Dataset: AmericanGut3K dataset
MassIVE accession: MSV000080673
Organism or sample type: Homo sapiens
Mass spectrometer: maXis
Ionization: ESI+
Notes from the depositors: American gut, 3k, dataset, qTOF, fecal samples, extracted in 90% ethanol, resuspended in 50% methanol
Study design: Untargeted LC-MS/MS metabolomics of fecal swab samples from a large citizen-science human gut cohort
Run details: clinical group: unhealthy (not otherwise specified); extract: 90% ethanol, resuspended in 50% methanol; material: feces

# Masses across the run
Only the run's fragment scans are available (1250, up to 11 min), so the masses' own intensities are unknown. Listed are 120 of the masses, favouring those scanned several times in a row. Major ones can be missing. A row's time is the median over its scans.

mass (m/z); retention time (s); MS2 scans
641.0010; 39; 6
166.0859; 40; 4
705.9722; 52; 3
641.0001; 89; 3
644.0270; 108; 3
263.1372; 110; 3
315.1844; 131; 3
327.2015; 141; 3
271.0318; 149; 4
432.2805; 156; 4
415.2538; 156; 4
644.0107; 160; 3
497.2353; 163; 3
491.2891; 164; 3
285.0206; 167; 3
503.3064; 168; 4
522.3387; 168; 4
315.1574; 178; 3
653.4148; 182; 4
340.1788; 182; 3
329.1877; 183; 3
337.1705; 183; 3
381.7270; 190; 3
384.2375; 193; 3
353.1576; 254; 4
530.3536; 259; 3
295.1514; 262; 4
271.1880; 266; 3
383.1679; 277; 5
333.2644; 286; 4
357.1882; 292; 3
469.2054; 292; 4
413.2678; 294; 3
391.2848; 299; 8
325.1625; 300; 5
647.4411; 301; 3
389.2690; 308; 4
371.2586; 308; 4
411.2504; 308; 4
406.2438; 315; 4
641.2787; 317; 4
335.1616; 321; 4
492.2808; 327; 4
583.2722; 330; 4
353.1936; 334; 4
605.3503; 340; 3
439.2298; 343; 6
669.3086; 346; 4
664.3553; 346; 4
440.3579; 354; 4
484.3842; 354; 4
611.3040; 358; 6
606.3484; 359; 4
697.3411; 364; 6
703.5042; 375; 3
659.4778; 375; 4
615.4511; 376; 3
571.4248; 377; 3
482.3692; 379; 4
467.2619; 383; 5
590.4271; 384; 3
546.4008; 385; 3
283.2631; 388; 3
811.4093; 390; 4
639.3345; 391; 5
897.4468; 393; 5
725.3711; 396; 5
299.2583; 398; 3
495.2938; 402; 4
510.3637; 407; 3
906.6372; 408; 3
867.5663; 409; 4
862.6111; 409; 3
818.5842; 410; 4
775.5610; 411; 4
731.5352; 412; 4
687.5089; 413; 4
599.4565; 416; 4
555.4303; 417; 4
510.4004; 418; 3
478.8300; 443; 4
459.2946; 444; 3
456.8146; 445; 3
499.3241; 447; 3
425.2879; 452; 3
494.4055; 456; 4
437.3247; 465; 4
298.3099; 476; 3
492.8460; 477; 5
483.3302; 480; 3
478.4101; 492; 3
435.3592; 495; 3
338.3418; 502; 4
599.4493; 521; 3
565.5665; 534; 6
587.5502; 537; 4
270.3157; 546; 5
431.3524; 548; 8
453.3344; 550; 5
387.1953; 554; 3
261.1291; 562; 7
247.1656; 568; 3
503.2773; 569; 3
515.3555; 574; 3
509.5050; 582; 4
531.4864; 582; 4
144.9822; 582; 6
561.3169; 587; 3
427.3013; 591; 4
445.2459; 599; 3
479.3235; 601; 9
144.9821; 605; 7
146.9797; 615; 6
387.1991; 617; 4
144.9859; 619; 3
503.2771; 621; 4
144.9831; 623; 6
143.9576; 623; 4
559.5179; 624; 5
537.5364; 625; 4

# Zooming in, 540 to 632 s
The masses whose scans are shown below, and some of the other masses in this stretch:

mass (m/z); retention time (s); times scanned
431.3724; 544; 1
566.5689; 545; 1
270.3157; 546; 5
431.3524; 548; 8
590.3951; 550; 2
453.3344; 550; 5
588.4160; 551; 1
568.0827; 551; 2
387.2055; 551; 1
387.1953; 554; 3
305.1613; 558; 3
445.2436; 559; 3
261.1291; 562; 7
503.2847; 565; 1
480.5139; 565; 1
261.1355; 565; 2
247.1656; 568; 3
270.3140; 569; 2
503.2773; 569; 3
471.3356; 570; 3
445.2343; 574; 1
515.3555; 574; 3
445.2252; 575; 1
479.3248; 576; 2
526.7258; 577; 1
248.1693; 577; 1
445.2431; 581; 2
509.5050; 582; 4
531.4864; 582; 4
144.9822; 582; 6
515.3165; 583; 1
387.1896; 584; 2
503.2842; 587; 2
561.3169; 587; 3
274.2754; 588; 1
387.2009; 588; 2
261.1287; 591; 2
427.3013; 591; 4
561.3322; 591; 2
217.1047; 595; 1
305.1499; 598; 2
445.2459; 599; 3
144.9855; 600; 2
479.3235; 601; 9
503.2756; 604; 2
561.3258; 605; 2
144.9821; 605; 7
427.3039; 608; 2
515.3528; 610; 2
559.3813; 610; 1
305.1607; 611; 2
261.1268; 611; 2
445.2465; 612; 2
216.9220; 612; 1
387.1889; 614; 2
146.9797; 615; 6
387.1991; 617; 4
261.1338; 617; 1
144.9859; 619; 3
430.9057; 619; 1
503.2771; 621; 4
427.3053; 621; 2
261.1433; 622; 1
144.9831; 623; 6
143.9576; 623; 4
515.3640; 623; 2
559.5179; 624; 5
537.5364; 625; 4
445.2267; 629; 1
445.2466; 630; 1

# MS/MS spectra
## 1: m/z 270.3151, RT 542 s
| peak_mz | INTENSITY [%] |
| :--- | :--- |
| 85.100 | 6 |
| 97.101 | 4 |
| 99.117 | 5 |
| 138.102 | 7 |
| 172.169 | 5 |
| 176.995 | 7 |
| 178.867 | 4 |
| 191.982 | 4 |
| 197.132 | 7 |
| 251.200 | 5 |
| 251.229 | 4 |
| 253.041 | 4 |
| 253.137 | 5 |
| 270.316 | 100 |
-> The ion is C18H40N+.

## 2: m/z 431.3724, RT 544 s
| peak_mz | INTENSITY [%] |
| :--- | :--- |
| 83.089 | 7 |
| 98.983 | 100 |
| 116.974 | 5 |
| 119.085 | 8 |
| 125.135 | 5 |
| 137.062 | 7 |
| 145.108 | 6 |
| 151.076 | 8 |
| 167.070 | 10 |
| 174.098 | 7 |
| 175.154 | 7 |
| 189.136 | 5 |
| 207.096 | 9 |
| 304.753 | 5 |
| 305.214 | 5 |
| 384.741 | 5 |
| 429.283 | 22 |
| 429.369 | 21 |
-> By mass alone: 151.076 C9H11O2+, 119.085 C9H11+.

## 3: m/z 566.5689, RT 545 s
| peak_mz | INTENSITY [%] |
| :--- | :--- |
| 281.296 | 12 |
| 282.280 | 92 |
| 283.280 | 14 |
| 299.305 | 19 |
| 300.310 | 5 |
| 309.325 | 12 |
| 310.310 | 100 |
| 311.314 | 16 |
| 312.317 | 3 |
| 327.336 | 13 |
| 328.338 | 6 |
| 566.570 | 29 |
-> Likely N-[2-(hexadecanoylamino)ethyl]octadecanamide, CCCCCCCCCCCCCCCCCC(=O)NCCNC(=O)CCCCCCCCCCCCCCC or a close isomer (C36H72N2O2, [M+H]+). Estimated probability 0.74. Class: Fatty Acyls. What was isolated is the M+1 isotope of that ion.

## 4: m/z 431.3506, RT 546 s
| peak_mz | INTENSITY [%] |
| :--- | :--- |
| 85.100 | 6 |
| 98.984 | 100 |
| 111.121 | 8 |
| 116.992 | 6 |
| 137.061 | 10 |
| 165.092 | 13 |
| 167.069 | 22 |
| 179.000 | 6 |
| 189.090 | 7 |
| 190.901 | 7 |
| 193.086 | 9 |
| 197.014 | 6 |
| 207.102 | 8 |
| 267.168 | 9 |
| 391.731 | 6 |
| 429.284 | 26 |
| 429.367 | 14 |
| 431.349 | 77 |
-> Tentative composition C28H47O3+. This scan alone may not settle the call. Much of the strong signal is not assigned to this ion.

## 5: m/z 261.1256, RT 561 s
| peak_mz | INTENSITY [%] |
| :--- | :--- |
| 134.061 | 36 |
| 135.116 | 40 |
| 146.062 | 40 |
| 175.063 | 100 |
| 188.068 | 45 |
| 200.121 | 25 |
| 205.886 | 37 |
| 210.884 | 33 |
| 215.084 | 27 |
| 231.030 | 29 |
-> Precursor loses C2H6O to 215.084. By mass alone: 135.116 C10H15+.

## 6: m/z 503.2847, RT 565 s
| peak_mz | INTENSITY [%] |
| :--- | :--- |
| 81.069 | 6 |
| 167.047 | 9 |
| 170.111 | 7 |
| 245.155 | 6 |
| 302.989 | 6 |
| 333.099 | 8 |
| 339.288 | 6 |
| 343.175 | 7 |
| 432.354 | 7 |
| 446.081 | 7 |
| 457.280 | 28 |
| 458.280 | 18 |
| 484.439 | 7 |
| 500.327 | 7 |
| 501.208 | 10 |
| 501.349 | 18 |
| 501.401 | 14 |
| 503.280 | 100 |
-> Precursor loses CH2O2 to 457.280. By mass alone: 81.069 C6H9+.

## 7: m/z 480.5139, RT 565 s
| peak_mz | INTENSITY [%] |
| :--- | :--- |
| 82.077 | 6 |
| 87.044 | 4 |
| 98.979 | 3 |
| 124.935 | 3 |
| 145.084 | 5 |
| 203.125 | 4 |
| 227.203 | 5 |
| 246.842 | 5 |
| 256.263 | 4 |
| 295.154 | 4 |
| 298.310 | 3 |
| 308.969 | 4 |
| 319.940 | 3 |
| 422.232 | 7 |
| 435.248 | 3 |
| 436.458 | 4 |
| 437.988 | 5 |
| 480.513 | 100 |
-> Tentative composition C32H66NO+. This scan alone may not settle the call.

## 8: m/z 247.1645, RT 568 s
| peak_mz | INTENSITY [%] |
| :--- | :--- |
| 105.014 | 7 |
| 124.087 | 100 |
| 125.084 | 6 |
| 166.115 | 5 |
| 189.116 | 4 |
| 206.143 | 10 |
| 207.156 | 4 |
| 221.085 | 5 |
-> Tentative composition C11H23N2O4+. This scan alone may not settle the call. Estimated probability 0.77.

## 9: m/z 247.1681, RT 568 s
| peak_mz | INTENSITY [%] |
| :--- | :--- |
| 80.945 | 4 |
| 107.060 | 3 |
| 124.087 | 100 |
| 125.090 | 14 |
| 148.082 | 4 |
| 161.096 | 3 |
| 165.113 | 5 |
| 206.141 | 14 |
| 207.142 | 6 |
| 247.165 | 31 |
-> The ion is C12H19N6+. This scan alone may not settle the call. Estimated probability 0.93.
Assigned peaks: 124.087: C6H10N3+ (loss of C6H9N3); 165.113: C8H13N4+ (loss of C4H6N2); 247.165: C12H19N6+ precursor

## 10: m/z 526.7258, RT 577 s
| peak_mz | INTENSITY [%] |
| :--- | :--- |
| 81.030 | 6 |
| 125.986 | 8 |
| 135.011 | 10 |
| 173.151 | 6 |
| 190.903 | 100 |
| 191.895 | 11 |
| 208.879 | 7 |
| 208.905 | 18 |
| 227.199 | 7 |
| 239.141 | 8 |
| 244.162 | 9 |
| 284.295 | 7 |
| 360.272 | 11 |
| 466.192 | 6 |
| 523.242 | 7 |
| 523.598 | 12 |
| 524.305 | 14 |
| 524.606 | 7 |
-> Likely inorganic or metal-containing ion. This scan alone may not settle the call. Estimated probability 0.76.

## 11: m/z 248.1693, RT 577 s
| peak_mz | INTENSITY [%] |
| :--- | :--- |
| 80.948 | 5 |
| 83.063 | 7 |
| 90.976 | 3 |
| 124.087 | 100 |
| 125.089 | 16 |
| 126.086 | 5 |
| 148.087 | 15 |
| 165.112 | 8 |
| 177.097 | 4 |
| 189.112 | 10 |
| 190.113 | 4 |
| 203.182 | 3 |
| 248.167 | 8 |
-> Tentative composition C12H19N6+. What was isolated is the M+1 isotope of that ion. Estimated probability 0.89.

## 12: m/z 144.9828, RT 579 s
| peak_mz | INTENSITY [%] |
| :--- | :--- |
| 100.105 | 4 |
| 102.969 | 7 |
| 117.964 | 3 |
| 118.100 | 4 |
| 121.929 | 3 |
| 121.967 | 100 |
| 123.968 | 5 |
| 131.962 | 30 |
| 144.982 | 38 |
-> Likely inorganic or metal-containing ion. Estimated probability 0.80.

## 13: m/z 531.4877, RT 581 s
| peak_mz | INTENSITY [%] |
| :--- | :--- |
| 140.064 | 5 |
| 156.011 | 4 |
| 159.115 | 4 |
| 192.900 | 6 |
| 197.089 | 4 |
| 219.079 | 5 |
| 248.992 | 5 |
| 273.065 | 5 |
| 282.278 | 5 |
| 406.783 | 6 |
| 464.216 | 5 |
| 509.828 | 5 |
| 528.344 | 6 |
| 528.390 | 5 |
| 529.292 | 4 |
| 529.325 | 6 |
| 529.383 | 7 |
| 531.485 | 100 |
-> Tentative composition C32H64N2NaO2+. This ion alone may not settle the call.

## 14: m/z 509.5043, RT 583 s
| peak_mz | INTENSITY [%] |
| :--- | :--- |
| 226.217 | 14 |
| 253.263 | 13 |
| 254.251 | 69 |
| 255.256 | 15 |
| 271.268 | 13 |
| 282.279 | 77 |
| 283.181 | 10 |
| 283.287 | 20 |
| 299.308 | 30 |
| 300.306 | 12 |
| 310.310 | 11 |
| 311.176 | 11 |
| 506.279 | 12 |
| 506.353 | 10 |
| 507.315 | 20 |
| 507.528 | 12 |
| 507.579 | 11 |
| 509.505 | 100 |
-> Tentative composition C32H65N2O2+. This scan alone may not settle the call.

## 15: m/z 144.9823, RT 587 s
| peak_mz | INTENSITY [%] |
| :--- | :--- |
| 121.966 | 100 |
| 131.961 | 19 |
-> Tentative composition C2H7ClO3P+. This scan alone may not settle the call. Much of the strong signal is not assigned to this ion.

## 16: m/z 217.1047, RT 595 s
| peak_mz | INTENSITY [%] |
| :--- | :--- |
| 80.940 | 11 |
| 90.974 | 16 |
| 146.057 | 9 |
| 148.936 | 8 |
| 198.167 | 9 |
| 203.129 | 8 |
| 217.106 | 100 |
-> Likely inorganic or metal-containing ion. This scan alone may not settle the call. Estimated probability 0.77.

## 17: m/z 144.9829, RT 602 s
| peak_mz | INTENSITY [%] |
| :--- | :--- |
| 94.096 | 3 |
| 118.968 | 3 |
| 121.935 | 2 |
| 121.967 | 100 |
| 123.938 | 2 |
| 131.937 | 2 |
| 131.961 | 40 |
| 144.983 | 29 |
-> Likely inorganic or metal-containing ion. Estimated probability 0.80.

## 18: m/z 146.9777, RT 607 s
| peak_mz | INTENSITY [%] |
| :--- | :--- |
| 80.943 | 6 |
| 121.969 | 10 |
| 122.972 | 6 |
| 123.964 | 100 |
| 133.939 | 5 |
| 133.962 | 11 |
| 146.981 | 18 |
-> Likely inorganic or metal-containing ion. Estimated probability 0.80.

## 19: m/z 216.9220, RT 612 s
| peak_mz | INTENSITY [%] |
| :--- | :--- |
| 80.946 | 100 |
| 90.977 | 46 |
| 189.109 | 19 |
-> Tentative composition C5H4Cl3O3+.

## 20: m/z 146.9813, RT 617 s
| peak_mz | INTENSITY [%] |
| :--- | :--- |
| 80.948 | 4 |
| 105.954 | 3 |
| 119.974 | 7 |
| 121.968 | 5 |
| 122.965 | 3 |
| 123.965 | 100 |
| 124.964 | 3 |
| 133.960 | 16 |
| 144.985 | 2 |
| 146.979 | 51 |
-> Likely inorganic or metal-containing ion. Estimated probability 0.80.

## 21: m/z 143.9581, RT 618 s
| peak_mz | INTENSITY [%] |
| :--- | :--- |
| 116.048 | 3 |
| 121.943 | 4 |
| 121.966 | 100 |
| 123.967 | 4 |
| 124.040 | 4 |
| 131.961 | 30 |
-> Likely inorganic or metal-containing ion. Estimated probability 0.80.

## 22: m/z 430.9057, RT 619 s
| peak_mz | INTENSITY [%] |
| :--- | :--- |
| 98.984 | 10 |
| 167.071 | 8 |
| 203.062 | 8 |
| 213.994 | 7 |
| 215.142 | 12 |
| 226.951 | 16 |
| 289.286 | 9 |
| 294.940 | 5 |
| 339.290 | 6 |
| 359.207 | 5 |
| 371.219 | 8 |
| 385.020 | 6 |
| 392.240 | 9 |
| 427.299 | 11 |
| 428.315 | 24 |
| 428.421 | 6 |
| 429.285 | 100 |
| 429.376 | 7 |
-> Likely inorganic or metal-containing ion. This scan alone may not settle the call. Estimated probability 0.77.

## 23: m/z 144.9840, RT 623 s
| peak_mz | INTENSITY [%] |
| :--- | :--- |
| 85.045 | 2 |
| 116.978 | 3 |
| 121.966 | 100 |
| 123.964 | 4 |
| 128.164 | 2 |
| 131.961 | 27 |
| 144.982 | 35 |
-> Tentative composition C5H2N2NaS+. This scan alone may not settle the call. Much of the strong signal is not assigned to this ion.

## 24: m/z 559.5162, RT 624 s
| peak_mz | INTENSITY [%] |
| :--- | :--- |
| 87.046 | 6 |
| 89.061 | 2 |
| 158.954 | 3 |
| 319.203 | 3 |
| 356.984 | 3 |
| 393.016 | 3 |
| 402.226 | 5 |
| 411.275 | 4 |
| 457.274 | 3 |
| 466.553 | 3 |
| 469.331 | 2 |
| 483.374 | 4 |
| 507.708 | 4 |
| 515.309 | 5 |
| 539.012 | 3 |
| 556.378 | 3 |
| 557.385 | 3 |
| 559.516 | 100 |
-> Tentative composition C34H68N2NaO2+. This ion alone may not settle the call.

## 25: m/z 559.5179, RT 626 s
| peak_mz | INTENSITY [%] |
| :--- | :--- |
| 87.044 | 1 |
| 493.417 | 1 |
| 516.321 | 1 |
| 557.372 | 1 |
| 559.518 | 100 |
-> Tentative composition C34H68N2NaO2+. This ion alone may not settle the call.

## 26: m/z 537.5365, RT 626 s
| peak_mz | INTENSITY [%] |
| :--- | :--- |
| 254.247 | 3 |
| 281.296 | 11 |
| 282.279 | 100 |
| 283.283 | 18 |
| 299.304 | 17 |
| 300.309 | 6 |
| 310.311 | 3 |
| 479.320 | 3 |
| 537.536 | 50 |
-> [M+H]+ of C34H68N2O2; a weak lead is N-[2-(hexadecanoylamino)ethyl]hexadecanamide, CCCCCCCCCCCCCCCC(=O)NCCNC(=O)CCCCCCCCCCCCCCC or something close to it. Estimated probability 0.67. Class: Fatty Acyls.
Assigned peaks: 281.296: C18H37N2+; 282.279: C18H36NO+; 299.304: C18H39N2O+; 537.536: C34H69N2O2+ precursor

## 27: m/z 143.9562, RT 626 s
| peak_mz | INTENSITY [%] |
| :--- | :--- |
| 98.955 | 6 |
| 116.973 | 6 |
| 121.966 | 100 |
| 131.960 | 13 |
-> Likely inorganic or metal-containing ion. Estimated probability 0.80.

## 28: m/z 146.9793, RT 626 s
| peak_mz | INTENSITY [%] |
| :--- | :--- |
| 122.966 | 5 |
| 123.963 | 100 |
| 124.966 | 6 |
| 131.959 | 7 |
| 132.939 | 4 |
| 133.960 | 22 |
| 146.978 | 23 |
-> Likely inorganic or metal-containing ion. Estimated probability 0.80.

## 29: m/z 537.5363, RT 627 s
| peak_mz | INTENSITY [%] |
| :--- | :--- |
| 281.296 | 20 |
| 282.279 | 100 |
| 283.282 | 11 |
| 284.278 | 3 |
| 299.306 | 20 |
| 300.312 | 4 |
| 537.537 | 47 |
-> [M+H]+ of C34H68N2O2; a weak lead is N-[2-(hexadecanoylamino)ethyl]hexadecanamide, CCCCCCCCCCCCCCCC(=O)NCCNC(=O)CCCCCCCCCCCCCCC or something close to it. Estimated probability 0.68. Class: Fatty Acyls.
Assigned peaks: 281.296: C18H37N2+; 282.279: C18H36NO+; 299.306: C18H39N2O+; 537.537: C34H69N2O2+ precursor

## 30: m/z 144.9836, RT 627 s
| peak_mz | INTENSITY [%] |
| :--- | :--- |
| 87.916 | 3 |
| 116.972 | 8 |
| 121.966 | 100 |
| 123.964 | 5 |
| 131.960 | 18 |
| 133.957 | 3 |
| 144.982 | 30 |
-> Likely inorganic or metal-containing ion. Estimated probability 0.80.

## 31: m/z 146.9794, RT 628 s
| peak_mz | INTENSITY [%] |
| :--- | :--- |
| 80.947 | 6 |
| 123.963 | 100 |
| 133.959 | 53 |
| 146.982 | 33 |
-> Likely inorganic or metal-containing ion. Estimated probability 0.80.

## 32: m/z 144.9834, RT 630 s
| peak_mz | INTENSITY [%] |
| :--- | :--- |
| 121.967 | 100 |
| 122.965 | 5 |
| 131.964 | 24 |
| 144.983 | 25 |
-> Tentative composition C5H2N2NaS+. The call may need more than this one scan. Much of the strong signal is not assigned to this ion.

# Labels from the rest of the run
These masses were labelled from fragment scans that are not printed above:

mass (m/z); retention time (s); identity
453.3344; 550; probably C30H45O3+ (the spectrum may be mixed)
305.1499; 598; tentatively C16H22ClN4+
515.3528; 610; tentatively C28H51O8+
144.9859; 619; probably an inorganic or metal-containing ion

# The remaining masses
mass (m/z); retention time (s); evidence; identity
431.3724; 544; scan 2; unknown
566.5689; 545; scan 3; perhaps an isotope peak of C36H73N2O2+
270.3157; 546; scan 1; probably C18H40N+
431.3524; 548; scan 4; tentatively C28H47O3+ (the spectrum may be mixed)
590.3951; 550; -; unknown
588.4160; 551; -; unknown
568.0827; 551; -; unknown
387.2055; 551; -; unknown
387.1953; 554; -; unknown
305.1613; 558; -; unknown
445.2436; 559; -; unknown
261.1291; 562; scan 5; unknown
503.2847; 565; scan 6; unknown
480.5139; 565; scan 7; tentatively C32H66NO+
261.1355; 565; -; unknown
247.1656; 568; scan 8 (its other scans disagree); tentatively C11H23N2O4+
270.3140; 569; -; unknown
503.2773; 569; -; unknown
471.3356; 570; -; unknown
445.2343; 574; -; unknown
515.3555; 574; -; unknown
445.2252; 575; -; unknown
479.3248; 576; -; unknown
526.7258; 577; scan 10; probably an inorganic or metal-containing ion
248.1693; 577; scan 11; perhaps an isotope peak of C12H19N6+
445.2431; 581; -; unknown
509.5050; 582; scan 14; tentatively C32H65N2O2+
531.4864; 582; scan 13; tentatively C32H64N2NaO2+
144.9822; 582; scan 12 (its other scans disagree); probably an inorganic or metal-containing ion
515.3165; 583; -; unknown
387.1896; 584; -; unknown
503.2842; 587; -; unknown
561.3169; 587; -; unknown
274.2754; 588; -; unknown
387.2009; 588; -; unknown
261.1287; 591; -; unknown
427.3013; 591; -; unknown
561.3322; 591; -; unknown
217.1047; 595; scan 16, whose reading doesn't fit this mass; unknown
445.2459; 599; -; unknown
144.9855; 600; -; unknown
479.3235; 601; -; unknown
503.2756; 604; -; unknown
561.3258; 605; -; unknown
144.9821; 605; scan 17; probably an inorganic or metal-containing ion
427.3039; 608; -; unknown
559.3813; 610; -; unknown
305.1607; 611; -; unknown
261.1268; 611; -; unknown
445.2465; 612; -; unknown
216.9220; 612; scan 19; tentatively C5H4Cl3O3+
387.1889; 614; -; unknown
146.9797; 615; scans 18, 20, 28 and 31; probably an inorganic or metal-containing ion
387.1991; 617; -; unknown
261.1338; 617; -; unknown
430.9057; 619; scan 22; probably an inorganic or metal-containing ion
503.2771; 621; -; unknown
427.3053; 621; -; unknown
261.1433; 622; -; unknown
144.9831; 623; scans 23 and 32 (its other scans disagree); tentatively C5H2N2NaS+ (the spectrum may be mixed)
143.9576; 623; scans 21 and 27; probably an inorganic or metal-containing ion
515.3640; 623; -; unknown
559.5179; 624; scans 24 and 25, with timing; probably [M+Na]+ of the molecule that gives 537.5364 (tentatively N-[2-(hexadecanoylamino)ethyl]hexadecanamide or an isomer), usually a lab contaminant
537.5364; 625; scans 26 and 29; tentatively N-[2-(hexadecanoylamino)ethyl]hexadecanamide or an isomer, C34H68N2O2 [M+H]+, usually a lab contaminant
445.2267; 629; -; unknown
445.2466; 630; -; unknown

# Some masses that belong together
- At 625 s, 2 masses probably come from one molecule, tentatively N-[2-(hexadecanoylamino)ethyl]hexadecanamide or an isomer (C34H68N2O2), usually a lab contaminant: 537.5364 [M+H]+ and 559.5179 [M+Na]+.